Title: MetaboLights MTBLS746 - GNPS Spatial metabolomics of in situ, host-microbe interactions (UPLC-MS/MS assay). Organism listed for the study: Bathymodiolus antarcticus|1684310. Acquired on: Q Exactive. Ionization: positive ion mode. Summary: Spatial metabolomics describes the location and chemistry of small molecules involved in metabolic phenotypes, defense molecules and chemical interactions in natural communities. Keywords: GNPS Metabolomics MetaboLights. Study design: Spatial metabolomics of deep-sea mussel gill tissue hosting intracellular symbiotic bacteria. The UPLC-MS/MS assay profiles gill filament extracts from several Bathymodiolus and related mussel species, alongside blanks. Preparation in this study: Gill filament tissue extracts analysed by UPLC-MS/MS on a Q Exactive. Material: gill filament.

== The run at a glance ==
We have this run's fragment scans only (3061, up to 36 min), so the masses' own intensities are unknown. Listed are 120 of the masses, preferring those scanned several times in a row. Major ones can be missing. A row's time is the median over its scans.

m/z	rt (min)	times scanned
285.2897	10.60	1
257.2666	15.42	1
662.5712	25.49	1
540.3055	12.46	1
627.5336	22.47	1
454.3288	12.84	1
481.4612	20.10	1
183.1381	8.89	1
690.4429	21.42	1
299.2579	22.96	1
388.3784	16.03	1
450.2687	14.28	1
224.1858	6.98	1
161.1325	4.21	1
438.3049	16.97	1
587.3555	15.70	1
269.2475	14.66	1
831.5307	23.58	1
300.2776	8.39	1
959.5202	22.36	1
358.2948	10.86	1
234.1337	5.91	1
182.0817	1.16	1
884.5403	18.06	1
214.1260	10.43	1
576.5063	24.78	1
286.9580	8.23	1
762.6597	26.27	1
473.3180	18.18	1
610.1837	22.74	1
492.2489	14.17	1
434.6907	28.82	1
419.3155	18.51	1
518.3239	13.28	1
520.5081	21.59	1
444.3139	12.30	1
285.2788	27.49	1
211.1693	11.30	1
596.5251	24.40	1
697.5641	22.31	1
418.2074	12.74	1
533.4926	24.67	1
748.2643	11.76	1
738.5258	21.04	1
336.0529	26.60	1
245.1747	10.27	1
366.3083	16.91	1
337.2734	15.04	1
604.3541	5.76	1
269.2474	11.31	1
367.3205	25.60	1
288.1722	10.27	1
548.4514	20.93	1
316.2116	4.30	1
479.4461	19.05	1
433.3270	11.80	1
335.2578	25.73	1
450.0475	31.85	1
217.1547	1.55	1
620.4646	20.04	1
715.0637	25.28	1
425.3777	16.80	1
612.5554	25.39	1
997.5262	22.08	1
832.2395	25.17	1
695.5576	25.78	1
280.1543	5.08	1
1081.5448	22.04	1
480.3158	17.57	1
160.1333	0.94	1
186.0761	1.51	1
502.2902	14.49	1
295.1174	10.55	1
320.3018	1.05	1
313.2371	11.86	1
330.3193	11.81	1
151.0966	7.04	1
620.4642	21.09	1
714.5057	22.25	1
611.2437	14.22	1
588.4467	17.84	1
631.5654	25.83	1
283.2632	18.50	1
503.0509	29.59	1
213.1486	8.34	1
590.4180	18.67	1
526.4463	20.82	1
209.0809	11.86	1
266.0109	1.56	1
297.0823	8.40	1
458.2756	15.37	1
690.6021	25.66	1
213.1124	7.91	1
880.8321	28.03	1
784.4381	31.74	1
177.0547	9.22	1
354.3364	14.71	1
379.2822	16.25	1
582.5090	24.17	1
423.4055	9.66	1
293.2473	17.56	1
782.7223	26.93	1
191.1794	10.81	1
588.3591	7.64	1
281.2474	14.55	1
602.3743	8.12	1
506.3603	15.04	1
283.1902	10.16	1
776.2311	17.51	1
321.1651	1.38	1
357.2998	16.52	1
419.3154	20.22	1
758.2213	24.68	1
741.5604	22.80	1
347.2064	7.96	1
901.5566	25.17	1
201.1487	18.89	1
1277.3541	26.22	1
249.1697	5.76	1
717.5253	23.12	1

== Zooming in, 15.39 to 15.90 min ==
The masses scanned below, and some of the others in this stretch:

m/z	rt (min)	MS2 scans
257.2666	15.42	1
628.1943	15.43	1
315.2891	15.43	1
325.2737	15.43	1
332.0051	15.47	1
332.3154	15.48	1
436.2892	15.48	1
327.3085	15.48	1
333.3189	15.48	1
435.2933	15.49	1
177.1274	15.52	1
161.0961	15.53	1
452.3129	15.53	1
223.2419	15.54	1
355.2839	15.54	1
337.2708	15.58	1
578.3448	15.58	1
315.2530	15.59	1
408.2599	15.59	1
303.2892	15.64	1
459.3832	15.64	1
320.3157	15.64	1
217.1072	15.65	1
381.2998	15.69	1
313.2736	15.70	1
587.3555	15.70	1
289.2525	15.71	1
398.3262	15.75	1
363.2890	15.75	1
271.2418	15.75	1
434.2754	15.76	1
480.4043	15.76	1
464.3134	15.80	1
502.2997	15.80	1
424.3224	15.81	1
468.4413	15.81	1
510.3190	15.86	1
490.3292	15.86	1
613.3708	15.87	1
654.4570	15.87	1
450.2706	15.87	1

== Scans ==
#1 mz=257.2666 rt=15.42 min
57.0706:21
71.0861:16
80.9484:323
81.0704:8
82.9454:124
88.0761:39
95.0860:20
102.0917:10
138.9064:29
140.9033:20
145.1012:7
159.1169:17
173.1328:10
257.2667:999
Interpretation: Likely inorganic or metal-containing ion. Estimated probability 0.80.

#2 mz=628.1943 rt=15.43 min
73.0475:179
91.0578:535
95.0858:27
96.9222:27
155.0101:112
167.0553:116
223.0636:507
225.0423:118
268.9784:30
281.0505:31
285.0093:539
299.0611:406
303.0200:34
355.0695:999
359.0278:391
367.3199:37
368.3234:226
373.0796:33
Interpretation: Likely siloxane background ion. Estimated probability 0.95.

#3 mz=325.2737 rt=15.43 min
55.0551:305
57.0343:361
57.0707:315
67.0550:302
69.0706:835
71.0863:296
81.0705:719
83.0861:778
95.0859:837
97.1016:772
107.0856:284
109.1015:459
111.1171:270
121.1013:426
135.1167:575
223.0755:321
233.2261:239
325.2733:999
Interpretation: Likely formula C20H38O4 ([M+H-H2O]+, ion C20H37O3+). Estimated probability 0.89. Class: Glycerolipids.
Fragment ions:
- 55.0551 C4H7+
- 57.0343 C3H5O+
- 57.0707 C4H9+
- 67.0550 C5H7+
- 69.0706 C5H9+
- 71.0863 C5H11+
- 81.0705 C6H9+
- 83.0861 C6H11+
- 95.0859 C7H11+
- 97.1016 C7H13+
- 107.0856 C8H11+
- 109.1015 C8H13+
- 111.1171 C8H15+
- 121.1013 C9H13+
- 135.1167 C10H15+
- 233.2261 C17H29+ (C3H8O3 lost)
- 325.2733 C20H37O3+ (precursor)

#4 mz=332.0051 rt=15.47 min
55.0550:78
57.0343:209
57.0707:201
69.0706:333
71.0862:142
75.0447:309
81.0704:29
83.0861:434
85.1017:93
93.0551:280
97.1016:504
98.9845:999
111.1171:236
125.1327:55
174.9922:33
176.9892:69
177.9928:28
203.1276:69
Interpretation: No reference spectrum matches. Formula: undetermined. Low-mass fragments fit 125.1327 C9H17+, 111.1171 C8H15+, 97.1016 C7H13+, 93.0551 C3H9O3+, 85.1017 C6H13+, 83.0861 C6H11+, 75.0447 C3H7O2+, 71.0862 C5H11+, 69.0706 C5H9+.

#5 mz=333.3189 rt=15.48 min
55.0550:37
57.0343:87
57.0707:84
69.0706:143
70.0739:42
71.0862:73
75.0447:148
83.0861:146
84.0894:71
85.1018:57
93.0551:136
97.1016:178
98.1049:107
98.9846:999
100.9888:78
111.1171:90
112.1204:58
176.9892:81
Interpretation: Best ion formula, uncertain: C19H42NO3+. What was isolated is the M+1 isotope of that ion.

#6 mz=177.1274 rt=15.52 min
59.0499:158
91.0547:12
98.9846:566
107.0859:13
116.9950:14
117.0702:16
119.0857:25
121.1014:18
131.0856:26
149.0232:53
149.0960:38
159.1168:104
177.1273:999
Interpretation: The ion is C12H17O+.

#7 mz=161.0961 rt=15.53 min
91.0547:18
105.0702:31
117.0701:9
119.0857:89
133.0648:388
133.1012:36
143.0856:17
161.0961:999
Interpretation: The ion is C11H13O+. Estimated probability 1.00.
Fragment ions:
- 91.0547 C7H7+ (C4H6O lost)
- 105.0702 C8H9+ (C3H4O lost)
- 119.0857 C9H11+ (C2H2O lost)
- 133.0648 C9H9O+ (C2H4 lost)
- 133.1012 C10H13+ (CO lost)
- 143.0856 C11H11+ (H2O lost)
- 161.0961 C11H13O+ (precursor)

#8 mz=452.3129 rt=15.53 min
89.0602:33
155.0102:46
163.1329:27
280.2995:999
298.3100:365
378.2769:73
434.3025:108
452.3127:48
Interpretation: Best ion formula, uncertain: C22H47NO6P+. A better scan would help confirm this.

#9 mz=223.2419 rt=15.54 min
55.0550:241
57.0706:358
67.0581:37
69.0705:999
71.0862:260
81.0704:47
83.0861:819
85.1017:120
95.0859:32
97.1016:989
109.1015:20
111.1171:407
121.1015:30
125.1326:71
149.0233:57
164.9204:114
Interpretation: The ion is C16H31+. Estimated probability 1.00.
Fragment ions:
- 55.0550 C4H7+
- 57.0706 C4H9+
- 69.0705 C5H9+
- 71.0862 C5H11+
- 81.0704 C6H9+
- 83.0861 C6H11+
- 85.1017 C6H13+
- 97.1016 C7H13+
- 111.1171 C8H15+
- 125.1326 C9H17+ (C7H14 lost)

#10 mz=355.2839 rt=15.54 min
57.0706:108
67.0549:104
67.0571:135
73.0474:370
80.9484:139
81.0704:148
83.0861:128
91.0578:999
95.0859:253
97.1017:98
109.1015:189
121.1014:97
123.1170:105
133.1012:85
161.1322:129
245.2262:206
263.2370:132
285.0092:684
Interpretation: The ion is C21H39O4+. Some main peaks are unassigned, so the spectrum may be mixed.

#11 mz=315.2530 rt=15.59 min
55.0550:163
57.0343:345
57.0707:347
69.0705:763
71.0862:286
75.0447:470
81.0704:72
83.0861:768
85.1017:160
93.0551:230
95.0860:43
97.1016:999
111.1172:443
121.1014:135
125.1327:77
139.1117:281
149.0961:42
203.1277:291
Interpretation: The ion is C18H35O4+. Estimated probability 0.99.
Fragment ions:
- 55.0550 C4H7+
- 57.0343 C3H5O+
- 57.0707 C4H9+
- 69.0705 C5H9+
- 71.0862 C5H11+
- 75.0447 C3H7O2+
- 81.0704 C6H9+
- 83.0861 C6H11+
- 85.1017 C6H13+
- 93.0551 C3H9O3+
- 95.0860 C7H11+
- 97.1016 C7H13+
- 111.1172 C8H15+
- 121.1014 C9H13+
- 125.1327 C9H17+
- 139.1117 C9H15O+
- 149.0961 C10H13O+
- 203.1277 C10H19O4+

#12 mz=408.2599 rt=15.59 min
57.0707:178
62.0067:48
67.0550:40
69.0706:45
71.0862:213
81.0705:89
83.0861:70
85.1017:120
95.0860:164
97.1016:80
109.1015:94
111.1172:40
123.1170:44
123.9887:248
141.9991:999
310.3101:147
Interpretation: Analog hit: Tau-C18:0 | CCCCCCCCCCCCCCCCCC(=O)NCCS(=O)(=O)O | [M+H]+ | delta +15.9772 | +S -O. Likely C20H41NO3S2, observed as [M+H]+. The link is tentative.
Fragment ions:
- 81.0705 C6H9+
- 83.0861 C6H11+
- 85.1017 C6H13+
- 95.0860 C7H11+
- 97.1016 C7H13+
- 109.1015 C8H13+
- 123.1170 C9H15+
- 123.9887 C2H6NOS2+
- 141.9991 C2H8NO2S2+

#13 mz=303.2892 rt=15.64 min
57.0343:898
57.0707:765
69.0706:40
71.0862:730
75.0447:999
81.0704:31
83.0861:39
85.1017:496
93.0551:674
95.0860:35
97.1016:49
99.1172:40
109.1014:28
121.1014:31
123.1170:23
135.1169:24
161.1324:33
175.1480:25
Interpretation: Tentatively the lipid MG O-15:0 (C18H38O3, [M+H]+). Estimated probability 0.53.
Fragment ions:
- 57.0343 C3H5O+
- 57.0707 C4H9+
- 69.0706 C5H9+
- 71.0862 C5H11+
- 75.0447 C3H7O2+
- 85.1017 C6H13+
- 93.0551 C3H9O3+
- 97.1016 C7H13+
- 99.1172 C7H15+

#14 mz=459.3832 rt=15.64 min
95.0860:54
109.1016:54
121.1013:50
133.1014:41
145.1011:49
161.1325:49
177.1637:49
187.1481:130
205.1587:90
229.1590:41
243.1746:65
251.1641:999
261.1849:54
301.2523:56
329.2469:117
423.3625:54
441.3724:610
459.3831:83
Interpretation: The ion is C30H51O3+. Estimated probability 0.99.
Fragment ions:
- 95.0860 C7H11+
- 109.1016 C8H13+
- 121.1013 C9H13+
- 133.1014 C10H13+
- 145.1011 C11H13+
- 161.1325 C12H17+
- 177.1637 C13H21+
- 187.1481 C14H19+
- 205.1587 C14H21O+
- 229.1590 C16H21O+
- 243.1746 C17H23O+
- 251.1641 C15H23O3+
- 261.1849 C17H25O2+
- 423.3625 C30H47O+ (2 H2O lost)
- 441.3724 C30H49O2+ (H2O lost)
- 459.3831 C30H51O3+ (precursor)

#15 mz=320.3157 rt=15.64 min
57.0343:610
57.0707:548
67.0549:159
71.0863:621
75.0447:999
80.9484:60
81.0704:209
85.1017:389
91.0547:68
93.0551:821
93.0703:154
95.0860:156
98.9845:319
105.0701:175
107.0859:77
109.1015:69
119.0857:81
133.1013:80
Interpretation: Comes out with scan 13, and together they fit one molecule, C18H38O3, as [M+H]+ there and [M+NH4]+ here. Tentatively the lipid MG O-15:0 (C18H38O3, [M+NH4]+). Estimated probability 0.58.
Fragment ions:
- 57.0343 C3H5O+
- 57.0707 C4H9+
- 67.0549 C5H7+
- 71.0863 C5H11+
- 75.0447 C3H7O2+
- 81.0704 C6H9+
- 85.1017 C6H13+
- 93.0551 C3H9O3+
- 93.0703 C7H9+
- 95.0860 C7H11+
- 107.0859 C8H11+
- 109.1015 C8H13+

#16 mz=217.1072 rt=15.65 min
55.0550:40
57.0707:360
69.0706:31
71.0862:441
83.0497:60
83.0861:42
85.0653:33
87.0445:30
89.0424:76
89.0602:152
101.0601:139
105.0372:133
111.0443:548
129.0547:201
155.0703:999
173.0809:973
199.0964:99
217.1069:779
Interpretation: The ion is C10H17O5+. Estimated probability 0.99.
Fragment ions:
- 55.0550 C4H7+
- 57.0707 C4H9+
- 71.0862 C5H11+
- 83.0497 C5H7O+
- 83.0861 C6H11+
- 89.0602 C4H9O2+
- 101.0601 C5H9O2+
- 111.0443 C6H7O2+
- 129.0547 C6H9O3+ (C4H8O2 lost)
- 155.0703 C8H11O3+ (C2H6O2 lost)
- 173.0809 C8H13O4+ (C2H4O lost)
- 199.0964 C10H15O4+ (H2O lost)
- 217.1069 C10H17O5+ (precursor)

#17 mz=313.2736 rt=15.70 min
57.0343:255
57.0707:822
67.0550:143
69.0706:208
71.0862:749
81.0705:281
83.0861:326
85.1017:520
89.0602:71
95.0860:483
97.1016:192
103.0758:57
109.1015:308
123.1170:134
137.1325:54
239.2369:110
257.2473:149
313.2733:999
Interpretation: [M+H-H2O]+ of MG 16:0, C19H38O4. Estimated probability 0.92.
Fragment ions:
- 57.0343 C3H5O+
- 57.0707 C4H9+
- 67.0550 C5H7+
- 69.0706 C5H9+
- 71.0862 C5H11+
- 81.0705 C6H9+
- 83.0861 C6H11+
- 85.1017 C6H13+
- 95.0860 C7H11+
- 97.1016 C7H13+
- 103.0758 C5H11O2+
- 109.1015 C8H13+
- 123.1170 C9H15+
- 137.1325 C10H17+
- 239.2369 C16H31O+ (C3H6O2 lost)
- 257.2473 C16H33O2+ (C3H4O lost)
- 313.2733 C19H37O3+ (precursor)

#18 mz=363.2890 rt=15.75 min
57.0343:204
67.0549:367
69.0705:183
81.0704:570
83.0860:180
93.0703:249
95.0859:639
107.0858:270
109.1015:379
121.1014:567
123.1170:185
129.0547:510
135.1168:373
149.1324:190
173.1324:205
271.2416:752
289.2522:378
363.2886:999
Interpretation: The ion is C23H39O3+. Estimated probability 0.99. Class: Glycerolipids.
Fragment ions:
- 57.0343 C3H5O+
- 67.0549 C5H7+
- 69.0705 C5H9+
- 81.0704 C6H9+
- 83.0860 C6H11+
- 93.0703 C7H9+
- 95.0859 C7H11+
- 107.0858 C8H11+
- 109.1015 C8H13+
- 121.1014 C9H13+
- 123.1170 C9H15+
- 129.0547 C6H9O3+
- 135.1168 C10H15+
- 149.1324 C11H17+
- 173.1324 C13H17+
- 363.2886 C23H39O3+ (precursor)

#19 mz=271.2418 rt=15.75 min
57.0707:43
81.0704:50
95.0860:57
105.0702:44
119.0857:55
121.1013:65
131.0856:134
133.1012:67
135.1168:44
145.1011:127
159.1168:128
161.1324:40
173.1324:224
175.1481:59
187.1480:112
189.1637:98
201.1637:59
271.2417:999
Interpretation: The ion is C20H31+. Estimated probability 1.00.
Fragment ions:
- 57.0707 C4H9+
- 81.0704 C6H9+
- 95.0860 C7H11+
- 105.0702 C8H9+
- 119.0857 C9H11+
- 121.1013 C9H13+
- 131.0856 C10H11+
- 133.1012 C10H13+
- 135.1168 C10H15+
- 145.1011 C11H13+
- 159.1168 C12H15+
- 161.1324 C12H17+
- 173.1324 C13H17+ (C7H14 lost)
- 175.1481 C13H19+ (C7H12 lost)
- 187.1480 C14H19+ (C6H12 lost)
- 189.1637 C14H21+ (C6H10 lost)
- 201.1637 C15H21+ (C5H10 lost)
- 271.2417 C20H31+ (precursor)

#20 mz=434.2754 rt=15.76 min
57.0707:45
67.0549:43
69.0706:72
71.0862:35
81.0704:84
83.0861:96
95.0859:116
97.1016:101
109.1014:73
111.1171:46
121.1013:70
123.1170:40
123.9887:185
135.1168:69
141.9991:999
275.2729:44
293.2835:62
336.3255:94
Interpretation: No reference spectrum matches. Formula: undetermined. Low-mass fragments fit 135.1168 C10H15+, 121.1013 C9H13+, 109.1014 C8H13+, 97.1016 C7H13+, 95.0859 C7H11+, 83.0861 C6H11+, 81.0704 C6H9+, 69.0706 C5H9+.

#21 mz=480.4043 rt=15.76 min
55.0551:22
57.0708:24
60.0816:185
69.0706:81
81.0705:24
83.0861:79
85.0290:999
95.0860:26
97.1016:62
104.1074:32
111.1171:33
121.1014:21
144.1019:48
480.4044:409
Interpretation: The ion is C29H54NO4+. Estimated probability 1.00.
Fragment ions:
- 60.0816 C3H10N+
- 69.0706 C5H9+
- 83.0861 C6H11+
- 85.0290 C4H5O2+
- 97.1016 C7H13+
- 144.1019 C7H14NO2+
- 480.4044 C29H54NO4+ (precursor)

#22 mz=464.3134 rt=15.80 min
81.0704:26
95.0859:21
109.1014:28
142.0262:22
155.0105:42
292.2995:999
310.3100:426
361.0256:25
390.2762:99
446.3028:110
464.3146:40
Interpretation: Likely formula C23H46NO6P ([M+H]+, ion C23H47NO6P+).

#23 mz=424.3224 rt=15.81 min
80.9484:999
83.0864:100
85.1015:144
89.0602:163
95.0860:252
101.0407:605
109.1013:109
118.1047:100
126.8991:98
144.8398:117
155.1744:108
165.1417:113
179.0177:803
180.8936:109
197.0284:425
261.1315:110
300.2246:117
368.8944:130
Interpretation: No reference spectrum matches. Formula: undetermined. Low-mass fragments fit 109.1013 C8H13+, 95.0860 C7H11+, 89.0602 C4H9O2+, 85.1015 C6H13+, 83.0864 C6H11+. Commonly read as 89.0602 (polyethylene glycol unit), though other structures fit.

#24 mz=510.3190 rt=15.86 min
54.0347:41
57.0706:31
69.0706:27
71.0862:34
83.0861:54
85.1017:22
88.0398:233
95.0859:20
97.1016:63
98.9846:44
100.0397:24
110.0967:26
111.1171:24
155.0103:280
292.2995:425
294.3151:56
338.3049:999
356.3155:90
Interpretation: The ion is C24H49NO8P+.

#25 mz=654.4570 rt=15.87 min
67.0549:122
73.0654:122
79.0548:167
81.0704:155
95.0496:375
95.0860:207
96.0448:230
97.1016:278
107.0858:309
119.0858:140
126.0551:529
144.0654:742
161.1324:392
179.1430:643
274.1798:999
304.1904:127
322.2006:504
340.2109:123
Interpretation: Best ion formula, uncertain: C36H64NO9+. Estimated probability 0.77.
Fragment ions:
- 67.0549 C5H7+
- 73.0654 C4H9O+
- 79.0548 C6H7+
- 81.0704 C6H9+
- 95.0496 C6H7O+
- 95.0860 C7H11+
- 96.0448 C5H6NO+
- 97.1016 C7H13+
- 107.0858 C8H11+
- 119.0858 C9H11+
- 126.0551 C6H8NO2+
- 144.0654 C6H10NO3+
- 161.1324 C12H17+
- 179.1430 C12H19O+

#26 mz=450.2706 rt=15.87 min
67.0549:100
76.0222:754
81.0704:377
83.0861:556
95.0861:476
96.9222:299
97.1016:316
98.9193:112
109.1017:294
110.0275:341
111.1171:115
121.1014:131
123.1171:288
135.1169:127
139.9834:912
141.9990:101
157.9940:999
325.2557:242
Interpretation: Best ion formula, uncertain: C22H44NO4S2+. Estimated probability 0.52.
Fragment ions:
- 67.0549 C5H7+
- 76.0222 C2H6NS+
- 81.0704 C6H9+
- 83.0861 C6H11+
- 95.0861 C7H11+
- 97.1016 C7H13+
- 109.1017 C8H13+
- 110.0275 C2H8NO2S+
- 111.1171 C8H15+
- 121.1014 C9H13+
- 123.1171 C9H15+
- 135.1169 C10H15+
- 139.9834 C2H6NO2S2+
- 141.9990 C2H8NO2S2+
- 157.9940 C2H8NO3S2+

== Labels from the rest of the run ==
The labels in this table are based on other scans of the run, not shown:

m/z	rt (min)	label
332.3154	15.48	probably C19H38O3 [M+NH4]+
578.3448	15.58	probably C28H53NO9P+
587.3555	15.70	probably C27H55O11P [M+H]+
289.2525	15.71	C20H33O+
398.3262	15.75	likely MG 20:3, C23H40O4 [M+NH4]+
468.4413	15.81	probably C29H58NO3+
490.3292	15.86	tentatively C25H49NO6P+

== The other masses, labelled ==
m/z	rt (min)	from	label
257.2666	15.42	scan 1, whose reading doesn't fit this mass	not assigned
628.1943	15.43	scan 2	probably a siloxane background ion
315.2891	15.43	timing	probably [M+H]+ of the molecule that gives 332.3154 (C19H38O3)
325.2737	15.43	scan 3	probably C20H38O4 [M+H-H2O]+
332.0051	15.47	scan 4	not assigned
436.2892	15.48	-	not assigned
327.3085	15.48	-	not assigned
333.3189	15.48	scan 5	perhaps an isotope peak of C19H42NO3+
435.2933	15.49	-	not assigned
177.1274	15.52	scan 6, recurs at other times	probably C12H17O+ (perhaps background, or a peak's tail)
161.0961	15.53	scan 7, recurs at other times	C11H13O+ (perhaps background, or a peak's tail)
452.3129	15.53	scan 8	tentatively C22H47NO6P+
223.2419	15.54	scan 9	C16H31+
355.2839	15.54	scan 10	probably C21H39O4+ (the spectrum may be mixed)
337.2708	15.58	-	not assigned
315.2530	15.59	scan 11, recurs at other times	C18H35O4+ (perhaps background, or a peak's tail)
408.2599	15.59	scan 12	probably C20H41NO3S2 [M+H]+
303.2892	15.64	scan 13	tentatively MG O-15:0, C18H38O3 [M+H]+
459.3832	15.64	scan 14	C30H51O3+
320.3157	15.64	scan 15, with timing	probably [M+NH4]+ of the molecule that gives 303.2892 (tentatively MG O-15:0)
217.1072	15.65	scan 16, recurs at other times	C10H17O5+ (perhaps background, or a peak's tail)
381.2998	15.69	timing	probably [M+H]+ of the molecule that gives 398.3262 (likely MG 20:3)
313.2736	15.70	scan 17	MG 16:0, C19H38O4 [M+H-H2O]+
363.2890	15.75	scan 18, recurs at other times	C23H39O3+ (perhaps background, or a peak's tail)
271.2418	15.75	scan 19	C20H31+
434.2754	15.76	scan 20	not assigned
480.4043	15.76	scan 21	C29H54NO4+
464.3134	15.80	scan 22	probably C23H46NO6P [M+H]+
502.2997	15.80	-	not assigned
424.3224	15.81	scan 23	not assigned
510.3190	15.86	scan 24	probably C24H49NO8P+
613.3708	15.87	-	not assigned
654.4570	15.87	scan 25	tentatively C36H64NO9+
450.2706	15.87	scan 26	tentatively C22H44NO4S2+

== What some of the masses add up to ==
- At 15.48 min, 2 masses probably come from one molecule, C19H38O3: 332.3154 [M+NH4]+ and 315.2891 [M+H]+.
- At 15.64 min, 2 masses probably come from one molecule, tentatively MG O-15:0 (C18H38O3): 303.2892 [M+H]+ and 320.3157 [M+NH4]+.
- At 15.75 min, 2 masses probably come from one molecule, likely MG 20:3 (C23H40O4): 398.3262 [M+NH4]+ and 381.2998 [M+H]+.